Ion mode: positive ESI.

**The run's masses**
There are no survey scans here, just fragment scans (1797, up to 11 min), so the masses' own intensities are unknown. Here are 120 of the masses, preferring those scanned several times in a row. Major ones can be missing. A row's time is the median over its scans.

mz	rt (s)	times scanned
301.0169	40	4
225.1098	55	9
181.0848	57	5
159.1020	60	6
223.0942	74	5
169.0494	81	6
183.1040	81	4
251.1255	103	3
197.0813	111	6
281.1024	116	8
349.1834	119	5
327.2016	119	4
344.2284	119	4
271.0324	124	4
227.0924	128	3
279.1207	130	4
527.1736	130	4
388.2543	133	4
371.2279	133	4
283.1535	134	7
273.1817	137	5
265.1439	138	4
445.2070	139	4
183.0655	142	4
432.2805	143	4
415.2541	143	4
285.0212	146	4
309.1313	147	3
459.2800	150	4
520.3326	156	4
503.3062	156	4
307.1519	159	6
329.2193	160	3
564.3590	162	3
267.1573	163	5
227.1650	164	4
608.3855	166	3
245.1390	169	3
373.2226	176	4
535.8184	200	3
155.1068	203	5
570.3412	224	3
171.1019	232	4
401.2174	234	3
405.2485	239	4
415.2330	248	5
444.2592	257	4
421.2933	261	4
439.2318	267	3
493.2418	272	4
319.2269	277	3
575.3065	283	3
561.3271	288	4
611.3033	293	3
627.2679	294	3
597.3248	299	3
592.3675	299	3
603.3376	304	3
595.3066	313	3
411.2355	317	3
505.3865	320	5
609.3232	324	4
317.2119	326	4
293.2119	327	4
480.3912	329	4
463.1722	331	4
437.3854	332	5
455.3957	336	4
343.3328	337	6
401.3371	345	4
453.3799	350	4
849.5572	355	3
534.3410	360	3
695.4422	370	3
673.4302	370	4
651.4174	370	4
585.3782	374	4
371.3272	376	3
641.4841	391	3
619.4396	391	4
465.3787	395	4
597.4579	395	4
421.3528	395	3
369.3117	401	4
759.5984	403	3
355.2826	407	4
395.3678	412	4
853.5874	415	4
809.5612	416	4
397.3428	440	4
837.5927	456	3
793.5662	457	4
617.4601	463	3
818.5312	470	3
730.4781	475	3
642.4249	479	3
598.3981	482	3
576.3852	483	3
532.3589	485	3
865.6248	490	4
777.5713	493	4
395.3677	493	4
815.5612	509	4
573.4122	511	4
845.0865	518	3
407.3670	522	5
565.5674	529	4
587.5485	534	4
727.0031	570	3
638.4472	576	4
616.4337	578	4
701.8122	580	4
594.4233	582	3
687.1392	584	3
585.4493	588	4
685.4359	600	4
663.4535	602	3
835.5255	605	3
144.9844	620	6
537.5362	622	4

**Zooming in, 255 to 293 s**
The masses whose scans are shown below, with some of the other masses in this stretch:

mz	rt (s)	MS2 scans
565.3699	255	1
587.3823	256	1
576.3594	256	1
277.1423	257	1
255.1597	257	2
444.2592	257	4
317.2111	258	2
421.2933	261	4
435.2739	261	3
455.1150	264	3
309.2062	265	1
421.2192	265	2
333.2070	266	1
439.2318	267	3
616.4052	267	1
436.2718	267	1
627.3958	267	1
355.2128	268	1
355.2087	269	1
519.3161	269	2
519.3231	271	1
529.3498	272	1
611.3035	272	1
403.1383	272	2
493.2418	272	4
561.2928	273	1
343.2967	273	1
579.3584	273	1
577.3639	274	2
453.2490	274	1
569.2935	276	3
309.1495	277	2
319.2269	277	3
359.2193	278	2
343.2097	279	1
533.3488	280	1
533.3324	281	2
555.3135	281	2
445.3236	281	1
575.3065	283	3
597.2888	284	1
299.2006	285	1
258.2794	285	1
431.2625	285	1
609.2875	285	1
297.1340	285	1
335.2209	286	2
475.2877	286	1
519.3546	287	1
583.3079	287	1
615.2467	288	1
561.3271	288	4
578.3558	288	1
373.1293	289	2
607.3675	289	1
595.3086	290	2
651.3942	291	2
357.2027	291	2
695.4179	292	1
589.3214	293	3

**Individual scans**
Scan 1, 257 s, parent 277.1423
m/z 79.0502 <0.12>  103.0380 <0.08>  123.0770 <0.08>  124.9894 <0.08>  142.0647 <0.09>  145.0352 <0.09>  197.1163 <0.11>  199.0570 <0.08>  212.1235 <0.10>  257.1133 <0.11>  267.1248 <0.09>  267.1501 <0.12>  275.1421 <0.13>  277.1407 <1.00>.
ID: Ion formula probably C14H22NaO4+. Another ion of the same compound would help confirm this.

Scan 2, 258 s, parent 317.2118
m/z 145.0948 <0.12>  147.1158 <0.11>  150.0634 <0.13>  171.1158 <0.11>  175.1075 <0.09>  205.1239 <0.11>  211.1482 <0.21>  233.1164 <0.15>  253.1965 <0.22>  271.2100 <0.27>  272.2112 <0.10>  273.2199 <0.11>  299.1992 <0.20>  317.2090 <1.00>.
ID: Ion C20H29O3+, likely [M+H]+ of C20H28O3; structure open.

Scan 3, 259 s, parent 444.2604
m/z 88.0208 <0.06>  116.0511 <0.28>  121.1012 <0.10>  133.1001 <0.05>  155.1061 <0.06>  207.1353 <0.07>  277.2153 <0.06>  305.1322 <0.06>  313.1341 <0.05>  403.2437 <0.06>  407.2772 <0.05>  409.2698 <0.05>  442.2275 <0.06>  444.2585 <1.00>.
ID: Fragments with one fitting formula: 121.1012 C9H13+.

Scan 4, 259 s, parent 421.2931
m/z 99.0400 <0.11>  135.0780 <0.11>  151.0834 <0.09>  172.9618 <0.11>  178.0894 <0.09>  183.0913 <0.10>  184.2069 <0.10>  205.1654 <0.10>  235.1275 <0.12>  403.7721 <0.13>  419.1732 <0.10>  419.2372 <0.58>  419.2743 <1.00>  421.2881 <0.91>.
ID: Not annotated.

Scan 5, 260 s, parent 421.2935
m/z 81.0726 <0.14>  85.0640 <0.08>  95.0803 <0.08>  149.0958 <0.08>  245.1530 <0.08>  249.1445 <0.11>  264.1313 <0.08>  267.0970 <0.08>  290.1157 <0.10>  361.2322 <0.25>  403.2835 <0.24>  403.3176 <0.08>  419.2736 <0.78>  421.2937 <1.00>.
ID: Ion formula probably C25H41O5+. A better scan would help confirm this.

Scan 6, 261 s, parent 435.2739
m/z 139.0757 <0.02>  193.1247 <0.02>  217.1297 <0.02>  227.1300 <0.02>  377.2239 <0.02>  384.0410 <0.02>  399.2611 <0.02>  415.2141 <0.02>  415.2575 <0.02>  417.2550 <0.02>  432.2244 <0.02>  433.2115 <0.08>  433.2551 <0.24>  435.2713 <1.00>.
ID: Ion formula probably C23H40NaO6+. A better scan would help confirm this.

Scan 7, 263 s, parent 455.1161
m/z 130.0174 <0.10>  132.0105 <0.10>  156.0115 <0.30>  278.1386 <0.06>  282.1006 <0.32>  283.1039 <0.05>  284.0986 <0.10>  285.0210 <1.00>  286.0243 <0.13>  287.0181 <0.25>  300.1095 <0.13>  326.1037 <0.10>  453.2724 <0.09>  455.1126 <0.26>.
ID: Ion C19H24ClN4O5S+, likely [M+H]+ of C19H23ClN4O5S; structure open.
Candidates for C19H23ClN4O5S [M+H]+, with the chance of each:
- 18% O=C(O)CCCCCCCC(=O)Nc1ccc(S(=O)(=O)Nc2ccc(Cl)nn2)cc1 (in silico)
- 82% other
Peaks:
- 455.1126 = precursor
- 300.1095 = C13H19ClN3O3+
- 287.0181 = C9H8ClN4O5+
- 285.0210 = C10H10ClN4O2S+
- 284.0986 = C13H19ClN3S+
- 282.1006 = C13H17ClN3O2+
- 278.1386 = C15H20NO4+
- 156.0115 = C6H6NO2S+
- 132.0105 = C4H6NO2S+

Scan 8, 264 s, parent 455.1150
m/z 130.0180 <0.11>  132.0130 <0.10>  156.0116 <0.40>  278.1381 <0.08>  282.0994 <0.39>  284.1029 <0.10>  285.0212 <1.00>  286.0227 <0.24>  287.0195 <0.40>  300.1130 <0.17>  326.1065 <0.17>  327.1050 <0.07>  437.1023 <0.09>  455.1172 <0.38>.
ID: Ion C19H24ClN4O5S+, likely [M+H]+ of C19H23ClN4O5S; structure open.
Candidates for C19H23ClN4O5S [M+H]+, with the chance of each:
- 18% O=C(O)CCCCCCCC(=O)Nc1ccc(S(=O)(=O)Nc2ccc(Cl)nn2)cc1 (in silico)
- 82% other
Peaks:
- 455.1172 = precursor
- 437.1023 = C19H22ClN4O4S+ loss of H2O
- 326.1065 = C15H20NO5S+
- 287.0195 = C6H12ClN4O5S+
- 285.0212 = C10H10ClN4O2S+
- 282.0994 = C13H17ClN3O2+
- 278.1381 = C15H20NO4+
- 156.0116 = C6H6NO2S+

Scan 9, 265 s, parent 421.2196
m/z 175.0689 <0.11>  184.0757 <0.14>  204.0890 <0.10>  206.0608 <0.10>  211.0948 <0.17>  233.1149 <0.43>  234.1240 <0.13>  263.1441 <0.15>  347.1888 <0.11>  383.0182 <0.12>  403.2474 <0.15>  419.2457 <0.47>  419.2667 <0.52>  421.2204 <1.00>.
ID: Ion formula probably C21H34NaO7+.

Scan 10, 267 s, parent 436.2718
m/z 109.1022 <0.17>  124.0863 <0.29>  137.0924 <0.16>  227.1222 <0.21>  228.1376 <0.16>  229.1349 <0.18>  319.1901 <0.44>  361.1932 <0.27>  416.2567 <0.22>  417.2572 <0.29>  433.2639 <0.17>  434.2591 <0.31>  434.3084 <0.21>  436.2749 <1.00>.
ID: Fragments with one fitting formula: 124.0863 C6H10N3+.

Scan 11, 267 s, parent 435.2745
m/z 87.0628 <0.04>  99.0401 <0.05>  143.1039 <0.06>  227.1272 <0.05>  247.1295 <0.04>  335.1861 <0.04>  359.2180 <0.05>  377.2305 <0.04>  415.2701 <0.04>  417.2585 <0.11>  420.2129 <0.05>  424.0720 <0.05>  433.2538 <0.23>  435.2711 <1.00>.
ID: Ion formula probably C25H39O6+. A better scan would help confirm this.

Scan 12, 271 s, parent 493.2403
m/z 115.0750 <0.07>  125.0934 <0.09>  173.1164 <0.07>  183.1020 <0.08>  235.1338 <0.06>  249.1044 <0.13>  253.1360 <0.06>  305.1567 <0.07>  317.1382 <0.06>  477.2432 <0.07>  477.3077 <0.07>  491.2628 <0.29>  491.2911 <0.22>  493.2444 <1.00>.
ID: Fragments with one fitting formula: 115.0750 C6H11O2+.

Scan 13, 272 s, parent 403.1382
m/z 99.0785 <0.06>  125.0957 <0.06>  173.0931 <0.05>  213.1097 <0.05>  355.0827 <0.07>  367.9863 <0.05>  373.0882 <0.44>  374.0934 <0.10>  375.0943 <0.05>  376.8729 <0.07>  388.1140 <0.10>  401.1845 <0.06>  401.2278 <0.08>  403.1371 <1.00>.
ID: Ion formula probably C20H20N4NaO4+.

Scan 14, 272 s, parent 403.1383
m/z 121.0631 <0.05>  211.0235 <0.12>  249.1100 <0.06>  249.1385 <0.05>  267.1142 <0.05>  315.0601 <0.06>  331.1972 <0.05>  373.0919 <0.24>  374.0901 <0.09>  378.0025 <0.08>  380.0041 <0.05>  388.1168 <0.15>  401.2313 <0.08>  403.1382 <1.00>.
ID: Ion C21H23O8+, likely [M+H]+ of C21H22O8; structure open.

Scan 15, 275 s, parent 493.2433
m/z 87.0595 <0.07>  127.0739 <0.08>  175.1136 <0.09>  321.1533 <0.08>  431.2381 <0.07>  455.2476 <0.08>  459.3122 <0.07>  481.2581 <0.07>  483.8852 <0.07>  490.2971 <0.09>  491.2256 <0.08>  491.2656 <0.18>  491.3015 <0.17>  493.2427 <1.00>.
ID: Ion formula probably C24H38NaO9+. Another ion of the same compound would help confirm this.

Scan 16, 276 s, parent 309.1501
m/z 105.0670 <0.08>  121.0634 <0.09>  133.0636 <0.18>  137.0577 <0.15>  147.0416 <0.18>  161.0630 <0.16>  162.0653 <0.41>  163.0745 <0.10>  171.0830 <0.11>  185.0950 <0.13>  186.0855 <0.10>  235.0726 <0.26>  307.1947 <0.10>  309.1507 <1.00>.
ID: No annotation.

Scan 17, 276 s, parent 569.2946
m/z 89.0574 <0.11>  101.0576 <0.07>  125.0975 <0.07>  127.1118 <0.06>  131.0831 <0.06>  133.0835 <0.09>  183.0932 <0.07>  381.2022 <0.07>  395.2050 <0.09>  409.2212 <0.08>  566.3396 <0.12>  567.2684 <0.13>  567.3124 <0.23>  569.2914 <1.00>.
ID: Fragments with one fitting formula: 127.1118 C8H15O+.

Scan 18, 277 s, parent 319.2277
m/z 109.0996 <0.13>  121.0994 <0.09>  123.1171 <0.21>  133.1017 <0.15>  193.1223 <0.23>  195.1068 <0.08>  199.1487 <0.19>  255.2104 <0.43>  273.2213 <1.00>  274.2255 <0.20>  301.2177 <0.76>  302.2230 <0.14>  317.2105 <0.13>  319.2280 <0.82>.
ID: Ion C20H31O3+, likely [M+H]+ of C20H30O3; structure open. Likely class: Prenol lipids.
Candidates, with the chance of each:
- 12% Isosteviol, CC12CCC3C(CCC4C(C)(C(=O)O)CCCC34C)(CC1=O)C2 as [M+H]+
- 9% Steviol, C=C1CC23CCC4C(C)(C(=O)O)CCCC4(C)C2CCC1(O)C3 as [M+H]+
- 7% C=C1CCC2C(C)(C(=O)O)CCCC2(C)C1CCC(=CCO)CO as [M+H-H2O]+
- 5% CC(C)C1=CC2(O)CCC3C(C)(C)CCCC34C(=O)OC24CC1 as [M+H]+
- 67% other
Peaks:
- 319.2280 = precursor
- 273.2213 = C19H29O+ loss of CH2O2
- 255.2104 = C19H27+ loss of CH2O2 + H2O
- 199.1487 = C15H19+
- 193.1223 = C12H17O2+
- 133.1017 = C10H13+
- 123.1171 = C9H15+

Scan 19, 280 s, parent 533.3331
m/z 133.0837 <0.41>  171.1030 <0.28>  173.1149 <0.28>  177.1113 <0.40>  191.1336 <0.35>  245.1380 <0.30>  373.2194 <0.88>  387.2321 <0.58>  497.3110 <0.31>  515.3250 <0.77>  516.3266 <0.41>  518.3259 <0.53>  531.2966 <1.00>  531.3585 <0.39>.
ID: Ion formula probably C27H49O10+. A better scan would help confirm this.

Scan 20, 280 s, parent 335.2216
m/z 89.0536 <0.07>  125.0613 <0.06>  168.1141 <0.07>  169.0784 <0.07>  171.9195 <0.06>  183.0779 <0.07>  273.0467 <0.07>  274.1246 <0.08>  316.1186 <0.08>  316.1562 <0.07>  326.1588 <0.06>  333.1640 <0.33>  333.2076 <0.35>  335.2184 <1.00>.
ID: No confident match or formula.

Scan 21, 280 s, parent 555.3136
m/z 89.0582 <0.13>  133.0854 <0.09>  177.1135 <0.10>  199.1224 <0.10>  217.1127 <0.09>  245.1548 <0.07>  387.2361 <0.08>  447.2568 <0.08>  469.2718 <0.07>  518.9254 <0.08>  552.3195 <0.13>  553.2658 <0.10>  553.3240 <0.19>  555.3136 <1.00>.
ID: Ion formula probably C27H48NaO10+. Another ion of the same compound would help confirm this.

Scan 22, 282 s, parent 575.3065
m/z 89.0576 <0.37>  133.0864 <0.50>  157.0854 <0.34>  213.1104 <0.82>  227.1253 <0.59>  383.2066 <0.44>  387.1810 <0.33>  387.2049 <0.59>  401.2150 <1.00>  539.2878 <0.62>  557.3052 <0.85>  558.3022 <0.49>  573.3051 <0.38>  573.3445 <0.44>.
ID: Fragments with one fitting formula: 133.0864 C6H13O3+. Often a marker: 133.0864 (polyethylene glycol unit); isomers are possible.

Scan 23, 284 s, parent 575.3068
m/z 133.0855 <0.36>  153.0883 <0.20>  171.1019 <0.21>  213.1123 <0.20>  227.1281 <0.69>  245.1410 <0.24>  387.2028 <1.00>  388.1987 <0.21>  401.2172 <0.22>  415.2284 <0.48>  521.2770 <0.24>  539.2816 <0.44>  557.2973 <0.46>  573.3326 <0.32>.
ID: Ion formula probably C28H47O12+. A better scan would help confirm this.

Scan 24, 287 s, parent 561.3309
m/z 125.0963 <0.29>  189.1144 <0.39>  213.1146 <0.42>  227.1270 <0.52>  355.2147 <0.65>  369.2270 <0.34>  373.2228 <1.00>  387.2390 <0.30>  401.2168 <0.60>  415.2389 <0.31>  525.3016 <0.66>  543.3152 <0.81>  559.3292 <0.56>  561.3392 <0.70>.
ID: Fragments with one fitting formula: 125.0963 C8H13O+.

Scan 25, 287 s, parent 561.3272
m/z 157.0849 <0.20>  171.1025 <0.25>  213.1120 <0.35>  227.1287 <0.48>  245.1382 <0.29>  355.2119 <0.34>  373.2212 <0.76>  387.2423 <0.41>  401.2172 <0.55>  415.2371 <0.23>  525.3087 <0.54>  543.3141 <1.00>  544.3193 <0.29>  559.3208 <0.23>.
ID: Ion formula probably C28H49O11+.
Peaks:
- 543.3141 = C28H47O10+ loss of H2O
- 401.2172 = C20H33O8+
- 373.2212 = C19H33O7+
- 355.2119 = C19H31O6+
- 245.1382 = C12H21O5+
- 213.1120 = C11H17O4+
- 157.0849 = C8H13O3+

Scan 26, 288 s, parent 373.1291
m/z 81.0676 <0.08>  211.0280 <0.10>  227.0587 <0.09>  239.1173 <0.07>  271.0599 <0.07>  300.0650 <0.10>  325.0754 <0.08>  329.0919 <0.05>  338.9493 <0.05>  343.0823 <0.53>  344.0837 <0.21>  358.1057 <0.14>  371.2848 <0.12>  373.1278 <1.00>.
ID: Ion formula C20H21O7+; adduct and structure open.

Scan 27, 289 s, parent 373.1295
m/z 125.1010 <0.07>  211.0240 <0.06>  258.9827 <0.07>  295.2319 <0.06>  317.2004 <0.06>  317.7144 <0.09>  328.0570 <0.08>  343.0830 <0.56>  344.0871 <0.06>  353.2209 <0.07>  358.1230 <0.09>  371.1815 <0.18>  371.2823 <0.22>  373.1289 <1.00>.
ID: Ion formula C20H21O7+; adduct and structure open. A better scan would help confirm this.

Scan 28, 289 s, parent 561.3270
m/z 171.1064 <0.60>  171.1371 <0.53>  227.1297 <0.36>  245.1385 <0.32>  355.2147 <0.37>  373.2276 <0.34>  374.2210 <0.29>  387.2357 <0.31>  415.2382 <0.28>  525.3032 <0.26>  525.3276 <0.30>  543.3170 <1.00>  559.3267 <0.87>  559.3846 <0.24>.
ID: Ion formula probably C28H49O11+.

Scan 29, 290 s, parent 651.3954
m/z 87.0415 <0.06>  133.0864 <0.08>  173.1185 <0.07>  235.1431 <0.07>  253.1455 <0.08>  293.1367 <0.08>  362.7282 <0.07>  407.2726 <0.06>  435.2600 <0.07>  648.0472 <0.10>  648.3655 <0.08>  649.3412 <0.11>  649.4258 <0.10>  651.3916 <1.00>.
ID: Ion formula probably C36H59O8S+. A better scan would help confirm this.

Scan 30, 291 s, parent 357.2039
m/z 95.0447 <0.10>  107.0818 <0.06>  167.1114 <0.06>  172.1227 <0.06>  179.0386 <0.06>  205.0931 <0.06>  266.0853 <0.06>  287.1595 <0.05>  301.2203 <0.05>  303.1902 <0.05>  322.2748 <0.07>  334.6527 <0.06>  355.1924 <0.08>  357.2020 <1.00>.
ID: Ion formula probably C20H30NaO4+. A better scan would help confirm this.

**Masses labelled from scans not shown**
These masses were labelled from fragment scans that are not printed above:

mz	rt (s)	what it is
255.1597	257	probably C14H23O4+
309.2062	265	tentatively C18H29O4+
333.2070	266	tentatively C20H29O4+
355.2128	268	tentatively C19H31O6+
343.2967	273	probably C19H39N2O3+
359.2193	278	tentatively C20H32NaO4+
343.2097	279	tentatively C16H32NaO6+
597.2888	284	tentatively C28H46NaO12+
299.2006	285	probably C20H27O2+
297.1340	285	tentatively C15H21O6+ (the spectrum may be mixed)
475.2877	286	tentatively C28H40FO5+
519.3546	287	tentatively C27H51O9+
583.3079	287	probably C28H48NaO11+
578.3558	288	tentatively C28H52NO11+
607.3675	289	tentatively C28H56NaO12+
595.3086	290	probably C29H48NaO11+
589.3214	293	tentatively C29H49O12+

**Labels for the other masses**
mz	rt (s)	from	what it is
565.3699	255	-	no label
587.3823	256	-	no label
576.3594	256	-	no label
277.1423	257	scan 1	tentatively C14H22NaO4+
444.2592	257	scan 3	no label
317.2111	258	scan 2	probably C20H28O3 [M+H]+
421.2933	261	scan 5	tentatively C25H41O5+
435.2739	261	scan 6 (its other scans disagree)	tentatively C23H40NaO6+
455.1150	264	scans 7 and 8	probably C19H23ClN4O5S [M+H]+
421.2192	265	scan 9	tentatively C21H34NaO7+
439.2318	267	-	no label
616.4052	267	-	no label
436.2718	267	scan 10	no label
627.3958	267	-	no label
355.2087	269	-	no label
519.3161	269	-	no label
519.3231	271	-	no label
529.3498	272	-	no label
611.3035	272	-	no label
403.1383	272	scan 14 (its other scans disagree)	probably C21H22O8 [M+H]+
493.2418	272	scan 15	tentatively C24H38NaO9+
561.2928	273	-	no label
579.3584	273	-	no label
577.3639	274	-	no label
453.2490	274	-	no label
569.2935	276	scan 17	no label
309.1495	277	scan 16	no label
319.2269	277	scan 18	probably C20H30O3 [M+H]+
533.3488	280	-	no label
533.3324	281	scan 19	tentatively C27H49O10+
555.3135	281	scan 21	tentatively C27H48NaO10+
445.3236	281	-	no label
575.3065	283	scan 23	tentatively C28H47O12+
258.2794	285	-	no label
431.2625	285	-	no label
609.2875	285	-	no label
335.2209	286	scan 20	no label
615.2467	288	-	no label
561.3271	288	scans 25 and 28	tentatively C28H49O11+
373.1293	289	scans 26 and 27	probably C20H21O7+
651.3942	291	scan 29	tentatively C36H59O8S+
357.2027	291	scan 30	tentatively C20H30NaO4+
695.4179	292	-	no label